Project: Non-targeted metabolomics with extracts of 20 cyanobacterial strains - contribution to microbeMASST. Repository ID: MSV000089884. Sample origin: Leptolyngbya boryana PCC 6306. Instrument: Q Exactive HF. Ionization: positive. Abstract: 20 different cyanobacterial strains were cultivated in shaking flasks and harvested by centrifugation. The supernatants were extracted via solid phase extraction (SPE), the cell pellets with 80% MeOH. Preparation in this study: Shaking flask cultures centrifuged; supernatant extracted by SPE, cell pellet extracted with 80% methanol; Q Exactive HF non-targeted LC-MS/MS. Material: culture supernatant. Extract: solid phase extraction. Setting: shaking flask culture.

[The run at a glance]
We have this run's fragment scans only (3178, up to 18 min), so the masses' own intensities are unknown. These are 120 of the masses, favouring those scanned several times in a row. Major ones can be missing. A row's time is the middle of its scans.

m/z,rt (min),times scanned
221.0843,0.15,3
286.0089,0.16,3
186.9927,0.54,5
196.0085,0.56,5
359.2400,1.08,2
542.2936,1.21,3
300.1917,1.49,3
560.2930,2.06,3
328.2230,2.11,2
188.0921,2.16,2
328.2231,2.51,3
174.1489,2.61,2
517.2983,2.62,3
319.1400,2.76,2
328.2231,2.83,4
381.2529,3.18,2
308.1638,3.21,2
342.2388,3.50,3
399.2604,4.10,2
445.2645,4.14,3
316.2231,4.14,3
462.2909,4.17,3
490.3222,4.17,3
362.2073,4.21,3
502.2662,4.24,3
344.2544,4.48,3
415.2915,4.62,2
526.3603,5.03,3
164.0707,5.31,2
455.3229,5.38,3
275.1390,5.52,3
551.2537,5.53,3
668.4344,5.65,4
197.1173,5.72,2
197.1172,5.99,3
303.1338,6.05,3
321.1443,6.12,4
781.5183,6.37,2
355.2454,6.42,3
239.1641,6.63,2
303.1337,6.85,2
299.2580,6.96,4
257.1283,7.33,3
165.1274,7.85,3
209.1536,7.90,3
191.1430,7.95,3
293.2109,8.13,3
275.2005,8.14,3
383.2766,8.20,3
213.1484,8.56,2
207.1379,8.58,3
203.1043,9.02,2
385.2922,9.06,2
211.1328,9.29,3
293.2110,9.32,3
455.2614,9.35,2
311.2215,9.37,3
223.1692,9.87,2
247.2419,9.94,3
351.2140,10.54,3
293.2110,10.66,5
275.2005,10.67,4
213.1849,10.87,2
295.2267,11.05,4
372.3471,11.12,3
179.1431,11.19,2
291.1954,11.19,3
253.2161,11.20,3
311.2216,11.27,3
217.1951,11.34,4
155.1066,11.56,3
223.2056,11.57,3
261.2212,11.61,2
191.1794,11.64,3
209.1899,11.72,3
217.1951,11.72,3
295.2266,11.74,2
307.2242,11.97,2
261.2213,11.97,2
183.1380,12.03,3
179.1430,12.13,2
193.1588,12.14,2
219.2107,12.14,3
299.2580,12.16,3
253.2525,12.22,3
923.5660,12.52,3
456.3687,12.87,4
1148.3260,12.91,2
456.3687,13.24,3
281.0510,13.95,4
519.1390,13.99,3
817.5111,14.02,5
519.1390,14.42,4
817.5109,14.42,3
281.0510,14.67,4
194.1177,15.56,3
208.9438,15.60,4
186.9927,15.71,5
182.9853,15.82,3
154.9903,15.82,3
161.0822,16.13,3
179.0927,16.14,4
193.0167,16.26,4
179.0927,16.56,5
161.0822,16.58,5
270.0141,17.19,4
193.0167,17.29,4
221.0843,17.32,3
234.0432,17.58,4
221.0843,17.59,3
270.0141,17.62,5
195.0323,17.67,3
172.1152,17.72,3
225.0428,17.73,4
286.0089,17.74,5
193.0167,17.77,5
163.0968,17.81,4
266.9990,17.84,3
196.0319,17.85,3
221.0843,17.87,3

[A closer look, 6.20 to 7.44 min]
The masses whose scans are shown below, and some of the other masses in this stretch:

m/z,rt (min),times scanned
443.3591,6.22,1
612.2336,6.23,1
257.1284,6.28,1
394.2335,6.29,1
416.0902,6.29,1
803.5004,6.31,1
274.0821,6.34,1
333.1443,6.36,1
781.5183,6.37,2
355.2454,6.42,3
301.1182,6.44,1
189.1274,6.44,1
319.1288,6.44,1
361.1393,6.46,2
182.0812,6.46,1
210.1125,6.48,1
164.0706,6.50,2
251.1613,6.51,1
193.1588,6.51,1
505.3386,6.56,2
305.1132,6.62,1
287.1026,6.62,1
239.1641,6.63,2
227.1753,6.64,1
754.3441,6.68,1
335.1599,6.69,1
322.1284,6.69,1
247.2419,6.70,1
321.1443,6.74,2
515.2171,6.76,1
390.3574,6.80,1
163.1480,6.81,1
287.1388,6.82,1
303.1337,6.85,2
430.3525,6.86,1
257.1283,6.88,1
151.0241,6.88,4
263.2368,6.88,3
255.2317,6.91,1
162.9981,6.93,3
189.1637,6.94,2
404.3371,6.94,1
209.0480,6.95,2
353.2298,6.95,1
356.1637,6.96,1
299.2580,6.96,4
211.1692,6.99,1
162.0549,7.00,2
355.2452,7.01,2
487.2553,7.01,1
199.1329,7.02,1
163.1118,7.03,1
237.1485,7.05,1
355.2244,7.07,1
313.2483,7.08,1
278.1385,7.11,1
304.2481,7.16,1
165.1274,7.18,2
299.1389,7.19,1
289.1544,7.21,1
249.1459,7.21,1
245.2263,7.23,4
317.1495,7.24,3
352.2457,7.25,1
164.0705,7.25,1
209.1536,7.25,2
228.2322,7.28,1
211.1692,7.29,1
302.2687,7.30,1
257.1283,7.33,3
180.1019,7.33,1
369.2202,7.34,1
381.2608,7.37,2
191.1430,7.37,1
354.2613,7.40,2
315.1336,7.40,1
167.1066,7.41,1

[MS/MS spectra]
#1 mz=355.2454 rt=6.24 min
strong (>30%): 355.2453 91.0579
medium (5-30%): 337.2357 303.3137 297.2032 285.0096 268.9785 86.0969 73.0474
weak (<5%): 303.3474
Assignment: Likely siloxane background ion.

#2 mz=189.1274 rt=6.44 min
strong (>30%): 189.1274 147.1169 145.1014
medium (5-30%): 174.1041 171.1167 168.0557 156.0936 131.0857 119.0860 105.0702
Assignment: The ion is C13H17O+.
Peak assignments: m/z 189.1274 C13H17O+ (precursor) | m/z 174.1041 C12H14O+• | m/z 171.1167 C13H15+ loss of H2O | m/z 156.0936 C12H12+• | m/z 147.1169 C11H15+ loss of C2H2O | m/z 145.1014 C11H13+ loss of C2H4O | m/z 131.0857 C10H11+ loss of C3H6O | m/z 119.0860 C9H11+ loss of C4H6O | m/z 105.0702 C8H9+ loss of C5H8O

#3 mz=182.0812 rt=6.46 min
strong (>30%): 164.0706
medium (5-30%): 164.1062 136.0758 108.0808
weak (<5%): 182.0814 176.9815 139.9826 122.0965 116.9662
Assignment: Likely formula C9H11NO3 ([M+H]+, ion C9H12NO3+).
Peak assignments: m/z 182.0814 C9H12NO3+ (precursor) | m/z 164.0706 C9H10NO2+ loss of H2O | m/z 136.0758 C8H10NO+ loss of CH2O2 | m/z 108.0808 C7H10N+ loss of C2H2O3

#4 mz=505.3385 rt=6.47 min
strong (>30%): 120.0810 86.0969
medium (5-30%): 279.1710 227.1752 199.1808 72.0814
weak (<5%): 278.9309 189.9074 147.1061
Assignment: Tentatively CC(C)CC(N)C(=O)NC(CC(C)C)C(=O)NC(CC(C)C)C(=O)NC(Cc1ccccc1)C(=O)O or a related isomer (C27H44N4O5, [M+H]+). Likely class: Polypeptides.
Ranked candidates for C27H44N4O5 [M+H]+: CC(C)CC(N)C(=O)NC(CC(C)C)C(=O)NC(CC(C)C)C(=O)NC(Cc1ccccc1)C(=O)O (0.15) | CCC(C)C(N)C(=O)NC(C(=O)NC(C(=O)NC(Cc1ccccc1)C(=O)O)C(C)CC)C(C)CC (0.06) | not listed (0.79)
Peak assignments: m/z 279.1710 C15H23N2O3+ | m/z 227.1752 C12H23N2O2+ | m/z 199.1808 C11H23N2O+ | m/z 120.0810 C8H10N+ | m/z 86.0969 C5H12N+ | m/z 72.0814 C4H10N+

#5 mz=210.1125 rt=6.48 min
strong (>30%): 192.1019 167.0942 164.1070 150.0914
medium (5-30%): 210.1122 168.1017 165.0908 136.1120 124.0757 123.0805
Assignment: Likely formula C11H15NO3 ([M+H]+, ion C11H16NO3+).
Peak assignments: m/z 210.1122 C11H16NO3+ (precursor) | m/z 192.1019 C11H14NO2+ loss of H2O | m/z 168.1017 C9H14NO2+ loss of C2H2O | m/z 167.0942 C9H13NO2+• | m/z 165.0908 C10H13O2+ loss of CH3NO | m/z 164.1070 C10H14NO+ loss of CH2O2 | m/z 150.0914 C9H12NO+ loss of C2H4O2 | m/z 136.1120 C9H14N+ loss of C2H2O3 | m/z 124.0757 C7H10NO+ loss of C4H6O2 | m/z 123.0805 C8H11O+ loss of C3H5NO2

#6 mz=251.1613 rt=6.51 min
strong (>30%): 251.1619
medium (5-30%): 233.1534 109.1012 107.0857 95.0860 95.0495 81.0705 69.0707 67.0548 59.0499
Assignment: Low-mass fragments fit 109.1012 C8H13+, 95.0860 C7H11+, 81.0705 C6H9+, 67.0548 C5H7+.

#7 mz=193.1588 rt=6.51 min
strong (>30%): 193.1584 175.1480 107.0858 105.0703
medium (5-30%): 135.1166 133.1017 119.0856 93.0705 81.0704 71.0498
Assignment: The ion is C13H21O+.
Peak assignments: m/z 193.1584 C13H21O+ (precursor) | m/z 175.1480 C13H19+ loss of H2O | m/z 135.1166 C10H15+ loss of C3H6O | m/z 133.1017 C10H13+ loss of C3H8O | m/z 119.0856 C9H11+ loss of C4H10O | m/z 107.0858 C8H11+ loss of C5H10O | m/z 105.0703 C8H9+ loss of C5H12O | m/z 93.0705 C7H9+ loss of C6H12O | m/z 81.0704 C6H9+ loss of C7H12O | m/z 71.0498 C4H7O+ loss of C9H14

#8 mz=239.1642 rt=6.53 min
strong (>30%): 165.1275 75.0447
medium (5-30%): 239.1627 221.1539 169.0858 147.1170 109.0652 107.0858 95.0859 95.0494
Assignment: The ion is C14H23O3+.
Peak assignments: m/z 239.1627 C14H23O3+ (precursor) | m/z 221.1539 C14H21O2+ loss of H2O | m/z 169.0858 C9H13O3+ loss of C5H10 | m/z 165.1275 C11H17O+ loss of C3H6O2 | m/z 147.1170 C11H15+ loss of C3H8O3 | m/z 109.0652 C7H9O+ loss of C7H14O2 | m/z 107.0858 C8H11+ loss of C6H12O3 | m/z 95.0859 C7H11+ loss of C7H12O3 | m/z 95.0494 C6H7O+ loss of C8H16O2 | m/z 75.0447 C3H7O2+ loss of C11H16O

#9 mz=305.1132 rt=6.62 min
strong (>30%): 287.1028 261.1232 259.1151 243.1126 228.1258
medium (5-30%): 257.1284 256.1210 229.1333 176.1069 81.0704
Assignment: Likely formula C15H16N2O5 ([M+H]+, ion C15H17N2O5+).
Peak assignments: m/z 287.1028 C15H15N2O4+ loss of H2O | m/z 261.1232 C14H17N2O3+ loss of CO2 | m/z 243.1126 C14H15N2O2+ loss of CH2O3 | m/z 176.1069 C11H14NO+ loss of C4H3NO4 | m/z 81.0704 C6H9+

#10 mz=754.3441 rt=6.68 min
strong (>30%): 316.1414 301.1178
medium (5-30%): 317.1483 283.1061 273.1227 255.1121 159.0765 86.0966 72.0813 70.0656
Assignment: Low-mass fragments fit 159.0765 C6H11N2O3+, 86.0966 C5H12N+, 72.0813 C4H10N+, 70.0656 C4H8N+.

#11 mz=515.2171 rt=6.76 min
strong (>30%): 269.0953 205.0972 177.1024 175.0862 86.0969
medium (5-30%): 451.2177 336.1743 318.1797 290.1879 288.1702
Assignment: Low-mass fragments fit 86.0969 C5H12N+. Often a marker: 86.0969 (leucine or isoleucine immonium); isomers are possible.

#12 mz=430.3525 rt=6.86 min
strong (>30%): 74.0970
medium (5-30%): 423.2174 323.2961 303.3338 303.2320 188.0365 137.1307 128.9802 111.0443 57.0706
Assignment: Tentative composition C24H48NO5+.
Peak assignments: m/z 323.2961 C21H39O2+ loss of C3H9NO3 | m/z 111.0443 C6H7O2+ | m/z 74.0970 C4H12N+ | m/z 57.0706 C4H9+

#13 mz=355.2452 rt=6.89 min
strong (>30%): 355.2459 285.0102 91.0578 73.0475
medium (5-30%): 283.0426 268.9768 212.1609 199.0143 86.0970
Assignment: Likely siloxane background ion.

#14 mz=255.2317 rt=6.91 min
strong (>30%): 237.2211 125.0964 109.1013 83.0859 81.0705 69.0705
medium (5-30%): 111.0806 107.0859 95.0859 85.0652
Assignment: Likely formula C16H30O2 ([M+H]+, ion C16H31O2+).
Peak assignments: m/z 237.2211 C16H29O+ loss of H2O | m/z 125.0964 C8H13O+ loss of C8H18O | m/z 111.0806 C7H11O+ loss of C9H20O | m/z 109.1013 C8H13+ loss of C8H18O2 | m/z 107.0859 C8H11+ | m/z 95.0859 C7H11+ loss of C9H20O2 | m/z 85.0652 C5H9O+ loss of C11H22O | m/z 83.0859 C6H11+ loss of C10H20O2 | m/z 81.0705 C6H9+ loss of C10H22O2 | m/z 69.0705 C5H9+ loss of C11H22O2

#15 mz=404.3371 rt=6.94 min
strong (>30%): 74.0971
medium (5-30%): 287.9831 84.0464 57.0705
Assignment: Tentative composition C22H46NO5+.
Peak assignments: m/z 74.0971 C4H12N+ | m/z 57.0705 C4H9+

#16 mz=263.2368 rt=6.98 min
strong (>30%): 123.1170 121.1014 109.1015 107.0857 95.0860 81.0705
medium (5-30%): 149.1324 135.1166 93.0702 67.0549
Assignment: The ion is C18H31O+. Likely class: Fatty Acyls.
Peak assignments: m/z 149.1324 C11H17+ loss of C7H14O | m/z 135.1166 C10H15+ loss of C8H16O | m/z 123.1170 C9H15+ loss of C9H16O | m/z 121.1014 C9H13+ loss of C9H18O | m/z 109.1015 C8H13+ loss of C10H18O | m/z 107.0857 C8H11+ loss of C10H20O | m/z 95.0860 C7H11+ loss of C11H20O | m/z 93.0702 C7H9+ loss of C11H22O | m/z 81.0705 C6H9+ loss of C12H22O | m/z 67.0549 C5H7+ loss of C13H24O

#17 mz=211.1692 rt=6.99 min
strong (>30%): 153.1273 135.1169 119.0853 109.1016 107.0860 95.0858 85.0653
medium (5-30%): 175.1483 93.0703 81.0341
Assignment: Likely formula C13H22O2 ([M+H]+, ion C13H23O2+).
Peak assignments: m/z 175.1483 C13H19+ loss of 2 H2O | m/z 153.1273 C10H17O+ loss of C3H6O | m/z 135.1169 C10H15+ loss of C3H8O2 | m/z 109.1016 C8H13+ loss of C5H10O2 | m/z 107.0860 C8H11+ loss of C5H12O2 | m/z 95.0858 C7H11+ loss of C6H12O2 | m/z 93.0703 C7H9+ loss of C6H14O2 | m/z 85.0653 C5H9O+ loss of C8H14O | m/z 81.0341 C5H5O+ loss of C8H18O

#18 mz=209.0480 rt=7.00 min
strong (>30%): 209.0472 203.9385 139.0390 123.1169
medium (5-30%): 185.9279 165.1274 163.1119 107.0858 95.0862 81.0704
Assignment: Likely inorganic or metal-containing ion. A better scan would help confirm this.

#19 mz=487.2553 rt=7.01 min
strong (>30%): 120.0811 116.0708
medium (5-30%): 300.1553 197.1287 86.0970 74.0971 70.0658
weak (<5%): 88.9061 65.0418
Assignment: Likely formula C25H34N4O6 ([M+H]+, ion C25H35N4O6+).
Peak assignments: m/z 300.1553 C13H22N3O5+ loss of C12H13NO | m/z 197.1287 C10H17N2O2+ | m/z 120.0811 C8H10N+ | m/z 116.0708 C5H10NO2+ | m/z 86.0970 C5H12N+ | m/z 74.0971 C4H12N+ | m/z 70.0658 C4H8N+

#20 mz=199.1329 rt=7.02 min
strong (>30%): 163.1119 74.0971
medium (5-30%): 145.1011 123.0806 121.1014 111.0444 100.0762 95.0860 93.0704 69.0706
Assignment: Likely formula C11H18O3 ([M+H]+, ion C11H19O3+).
Peak assignments: m/z 163.1119 C11H15O+ loss of 2 H2O | m/z 145.1011 C11H13+ loss of 3 H2O | m/z 123.0806 C8H11O+ loss of C3H8O2 | m/z 121.1014 C9H13+ loss of C2H6O3 | m/z 111.0444 C6H7O2+ loss of C5H12O | m/z 95.0860 C7H11+ loss of C4H8O3 | m/z 93.0704 C7H9+ loss of C4H10O3 | m/z 69.0706 C5H9+ loss of C6H10O3

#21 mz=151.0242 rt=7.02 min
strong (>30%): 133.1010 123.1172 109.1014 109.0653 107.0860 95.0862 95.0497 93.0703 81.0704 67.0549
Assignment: Not annotated.

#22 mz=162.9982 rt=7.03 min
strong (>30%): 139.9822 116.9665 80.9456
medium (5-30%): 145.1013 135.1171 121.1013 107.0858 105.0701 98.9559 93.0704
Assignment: Likely inorganic or metal-containing ion. A better scan would help confirm this.

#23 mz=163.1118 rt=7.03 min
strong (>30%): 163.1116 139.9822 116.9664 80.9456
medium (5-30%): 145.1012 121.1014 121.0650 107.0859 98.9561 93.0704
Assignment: Tentative composition C11H15O+. Much of the strong signal is not assigned to this ion.

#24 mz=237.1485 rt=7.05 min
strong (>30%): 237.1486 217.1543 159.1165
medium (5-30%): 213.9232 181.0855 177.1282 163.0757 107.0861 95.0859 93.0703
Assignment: Likely formula C14H20O3 ([M+H]+, ion C14H21O3+).
Peak assignments: m/z 237.1486 C14H21O3+ (precursor) | m/z 181.0855 C10H13O3+ loss of C4H8 | m/z 177.1282 C12H17O+ loss of C2H4O2 | m/z 163.0757 C10H11O2+ loss of C4H10O | m/z 159.1165 C12H15+ loss of C2H6O3 | m/z 107.0861 C8H11+ loss of C6H10O3 | m/z 95.0859 C7H11+ loss of C7H10O3 | m/z 93.0703 C7H9+ loss of C7H12O3

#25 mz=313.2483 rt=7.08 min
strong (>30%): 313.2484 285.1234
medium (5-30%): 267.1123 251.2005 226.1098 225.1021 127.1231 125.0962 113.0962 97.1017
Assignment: Low-mass fragments fit 127.1231 C7H15N2+, 125.0962 C8H13O+, 113.0962 C7H13O+, 97.1017 C7H13+.

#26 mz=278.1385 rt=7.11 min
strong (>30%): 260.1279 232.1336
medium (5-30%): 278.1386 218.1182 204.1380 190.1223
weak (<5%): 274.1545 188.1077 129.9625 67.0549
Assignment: Likely formula C15H19NO4 ([M+H]+, ion C15H20NO4+).

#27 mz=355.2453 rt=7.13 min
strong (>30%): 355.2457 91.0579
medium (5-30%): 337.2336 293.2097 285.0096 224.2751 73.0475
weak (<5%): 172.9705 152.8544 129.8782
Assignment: Likely siloxane background ion.

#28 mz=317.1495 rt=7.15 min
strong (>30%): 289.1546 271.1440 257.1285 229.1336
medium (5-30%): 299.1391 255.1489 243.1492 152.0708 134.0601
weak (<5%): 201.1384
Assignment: Likely formula C17H20N2O4 ([M+H]+, ion C17H21N2O4+). Likely class: Tetrapyrroles and derivatives.
Ranked candidates for C17H20N2O4 [M+H]+: CCC1=C(C)C(=O)NC1=Cc1[nH]c(C=O)c(CCC(=O)O)c1C (in silico) (0.11) | CCC1=C(C)C(=Cc2[nH]c(C=O)c(CCC(=O)O)c2C)NC1=O (in silico) (0.05) | not listed (0.84)
Peak assignments: m/z 299.1391 C17H19N2O3+ loss of H2O | m/z 289.1546 C16H21N2O3+ loss of CO | m/z 271.1440 C16H19N2O2+ loss of CH2O2 | m/z 257.1285 C15H17N2O2+ loss of C2H4O2 | m/z 243.1492 C15H19N2O+ loss of C2H2O3 | m/z 229.1336 C14H17N2O+ loss of C3H4O3 | m/z 201.1384 C13H17N2+ loss of C4H4O4 | m/z 152.0708 C8H10NO2+ loss of C9H11NO2 | m/z 134.0601 C8H8NO+ loss of C9H13NO3

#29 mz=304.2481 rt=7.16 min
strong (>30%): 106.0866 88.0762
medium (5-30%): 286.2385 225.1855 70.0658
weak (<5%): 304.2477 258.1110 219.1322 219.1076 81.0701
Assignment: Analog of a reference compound (O=C(CCCCCCCCCO)N(CCO)CCO); mass difference +28.0313, +C2H4. So [M+H]+ of C16H33NO4. Probably C2H4 more (chain two carbons longer, or two methyls); the site is not known. The scaffold is a hypothesis.
Peak assignments: m/z 304.2477 C16H34NO4+ (precursor) | m/z 286.2385 C16H32NO3+ loss of H2O | m/z 106.0866 C4H12NO2+ loss of C12H22O2 | m/z 88.0762 C4H10NO+ | m/z 81.0701 C6H9+ | m/z 70.0658 C4H8N+

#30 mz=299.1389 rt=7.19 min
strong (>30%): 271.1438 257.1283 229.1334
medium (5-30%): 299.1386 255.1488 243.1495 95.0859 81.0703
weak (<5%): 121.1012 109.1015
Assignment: The ion is C17H19N2O3+.
Peak assignments: m/z 299.1386 C17H19N2O3+ (precursor) | m/z 257.1283 C15H17N2O2+ loss of C2H2O | m/z 243.1495 C15H19N2O+ loss of C2O2 | m/z 229.1334 C14H17N2O+ loss of C3H2O2 | m/z 121.1012 C9H13+ loss of C8H6N2O3 | m/z 109.1015 C8H13+ loss of C9H6N2O3 | m/z 95.0859 C7H11+ | m/z 81.0703 C6H9+

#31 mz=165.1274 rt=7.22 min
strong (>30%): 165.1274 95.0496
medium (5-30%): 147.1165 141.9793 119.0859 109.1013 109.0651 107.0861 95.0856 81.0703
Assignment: The ion is C11H17O+.
Peak assignments: m/z 165.1274 C11H17O+ (precursor) | m/z 147.1165 C11H15+ loss of H2O | m/z 119.0859 C9H11+ loss of C2H6O | m/z 109.1013 C8H13+ loss of C3H4O | m/z 109.0651 C7H9O+ loss of C4H8 | m/z 107.0861 C8H11+ loss of C3H6O | m/z 95.0856 C7H11+ loss of C4H6O | m/z 95.0496 C6H7O+ loss of C5H10 | m/z 81.0703 C6H9+ loss of C5H8O

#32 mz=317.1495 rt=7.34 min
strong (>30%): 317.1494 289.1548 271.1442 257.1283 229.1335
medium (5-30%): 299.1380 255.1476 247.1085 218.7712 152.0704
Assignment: Likely formula C17H20N2O4 ([M+H]+, ion C17H21N2O4+). Likely class: Tetrapyrroles and derivatives.
Ranked candidates for C17H20N2O4 [M+H]+: CCC1=C(C)C(=O)NC1=Cc1[nH]c(C=O)c(CCC(=O)O)c1C (in silico) (0.11) | CCC1=C(C)C(=Cc2[nH]c(C=O)c(CCC(=O)O)c2C)NC1=O (in silico) (0.05) | not listed (0.84)
Peak assignments: m/z 317.1494 C17H21N2O4+ (precursor) | m/z 289.1548 C16H21N2O3+ loss of CO | m/z 271.1442 C16H19N2O2+ loss of CH2O2 | m/z 257.1283 C15H17N2O2+ loss of C2H4O2 | m/z 247.1085 C13H15N2O3+ loss of C4H6O | m/z 229.1335 C14H17N2O+ loss of C3H4O3 | m/z 152.0704 C8H10NO2+ loss of C9H11NO2

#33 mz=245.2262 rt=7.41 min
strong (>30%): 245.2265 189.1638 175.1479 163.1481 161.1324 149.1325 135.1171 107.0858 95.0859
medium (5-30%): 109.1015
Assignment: The ion is C18H29+.
Peak assignments: m/z 245.2265 C18H29+ (precursor) | m/z 189.1638 C14H21+ loss of C4H8 | m/z 175.1479 C13H19+ loss of C5H10 | m/z 163.1481 C12H19+ loss of C6H10 | m/z 161.1324 C12H17+ loss of C6H12 | m/z 149.1325 C11H17+ loss of C7H12 | m/z 135.1171 C10H15+ loss of C8H14 | m/z 109.1015 C8H13+ loss of C10H16 | m/z 107.0858 C8H11+ loss of C10H18 | m/z 95.0859 C7H11+ loss of C11H18

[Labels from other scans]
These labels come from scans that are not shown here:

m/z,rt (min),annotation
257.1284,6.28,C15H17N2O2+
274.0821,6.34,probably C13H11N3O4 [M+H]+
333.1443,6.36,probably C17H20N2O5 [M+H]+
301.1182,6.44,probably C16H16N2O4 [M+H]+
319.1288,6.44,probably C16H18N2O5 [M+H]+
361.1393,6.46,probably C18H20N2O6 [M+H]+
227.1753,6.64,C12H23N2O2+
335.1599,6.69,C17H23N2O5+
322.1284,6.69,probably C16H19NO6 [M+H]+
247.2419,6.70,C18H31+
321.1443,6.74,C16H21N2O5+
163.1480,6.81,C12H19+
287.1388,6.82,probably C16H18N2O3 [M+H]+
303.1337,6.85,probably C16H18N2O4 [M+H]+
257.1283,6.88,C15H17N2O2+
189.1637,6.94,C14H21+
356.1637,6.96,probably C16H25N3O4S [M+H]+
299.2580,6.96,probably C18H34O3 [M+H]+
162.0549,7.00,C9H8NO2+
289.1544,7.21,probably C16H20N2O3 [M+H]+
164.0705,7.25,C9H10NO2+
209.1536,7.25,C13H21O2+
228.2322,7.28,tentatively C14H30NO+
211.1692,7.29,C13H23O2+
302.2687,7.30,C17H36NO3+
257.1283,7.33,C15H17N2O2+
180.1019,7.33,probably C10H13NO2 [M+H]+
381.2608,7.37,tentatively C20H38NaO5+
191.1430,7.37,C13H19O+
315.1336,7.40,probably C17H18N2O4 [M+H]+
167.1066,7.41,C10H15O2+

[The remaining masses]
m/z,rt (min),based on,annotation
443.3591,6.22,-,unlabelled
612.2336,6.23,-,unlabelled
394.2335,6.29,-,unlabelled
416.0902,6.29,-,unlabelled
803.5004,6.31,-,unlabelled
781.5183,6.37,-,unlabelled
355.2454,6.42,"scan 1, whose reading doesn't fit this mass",unlabelled
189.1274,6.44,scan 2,C13H17O+
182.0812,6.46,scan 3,probably C9H11NO3 [M+H]+
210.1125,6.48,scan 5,probably C11H15NO3 [M+H]+
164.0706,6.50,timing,probably [M+H-H2O]+ of the molecule that gives 182.0812 (C9H11NO3)
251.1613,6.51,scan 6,unlabelled
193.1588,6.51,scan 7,C13H21O+
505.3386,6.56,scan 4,"tentatively CC(C)CC(N)C(=O)NC(CC(C)C)C(=O)NC(CC(C)C)C(=O)NC(Cc1ccccc1)C(=O)O or an isomer, C27H44N4O5 [M+H]+"
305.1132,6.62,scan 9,probably C15H16N2O5 [M+H]+
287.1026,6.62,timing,probably [M+H-H2O]+ of the molecule that gives 305.1132 (C15H16N2O5)
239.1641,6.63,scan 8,C14H23O3+
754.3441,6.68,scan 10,unlabelled
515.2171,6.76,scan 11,unlabelled
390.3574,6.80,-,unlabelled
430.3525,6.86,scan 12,tentatively C24H48NO5+
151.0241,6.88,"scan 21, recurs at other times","unlabelled (perhaps background, or a peak's tail)"
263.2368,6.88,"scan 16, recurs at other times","C18H31O+ (perhaps background, or a peak's tail)"
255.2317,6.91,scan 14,probably C16H30O2 [M+H]+
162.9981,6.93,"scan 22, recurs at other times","probably an inorganic or metal-containing ion (perhaps background, or a peak's tail)"
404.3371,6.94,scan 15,tentatively C22H46NO5+
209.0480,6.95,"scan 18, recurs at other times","probably an inorganic or metal-containing ion (perhaps background, or a peak's tail)"
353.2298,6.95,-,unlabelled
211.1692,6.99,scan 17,probably C13H22O2 [M+H]+
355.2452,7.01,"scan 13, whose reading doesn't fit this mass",unlabelled
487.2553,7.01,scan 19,probably C25H34N4O6 [M+H]+
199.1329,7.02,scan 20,probably C11H18O3 [M+H]+
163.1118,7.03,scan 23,tentatively C11H15O+ (the spectrum may be mixed)
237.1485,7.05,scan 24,probably C14H20O3 [M+H]+
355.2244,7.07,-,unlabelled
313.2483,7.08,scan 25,unlabelled
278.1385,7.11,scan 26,probably C15H19NO4 [M+H]+
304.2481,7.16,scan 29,probably C16H33NO4 [M+H]+
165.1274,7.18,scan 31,C11H17O+
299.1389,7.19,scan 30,C17H19N2O3+
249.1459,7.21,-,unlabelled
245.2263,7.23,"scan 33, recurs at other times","C18H29+ (perhaps background, or a peak's tail)"
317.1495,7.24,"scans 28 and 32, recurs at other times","probably C17H20N2O4 [M+H]+ (perhaps background, or a peak's tail)"
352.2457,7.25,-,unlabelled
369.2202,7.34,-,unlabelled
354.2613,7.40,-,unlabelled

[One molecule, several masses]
- At 6.46 min, 2 masses probably come from one molecule, C9H11NO3: 182.0812 [M+H]+ and 164.0706 [M+H-H2O]+.
- At 6.62 min, 2 masses probably come from one molecule, C15H16N2O5: 305.1132 [M+H]+ and 287.1026 [M+H-H2O]+.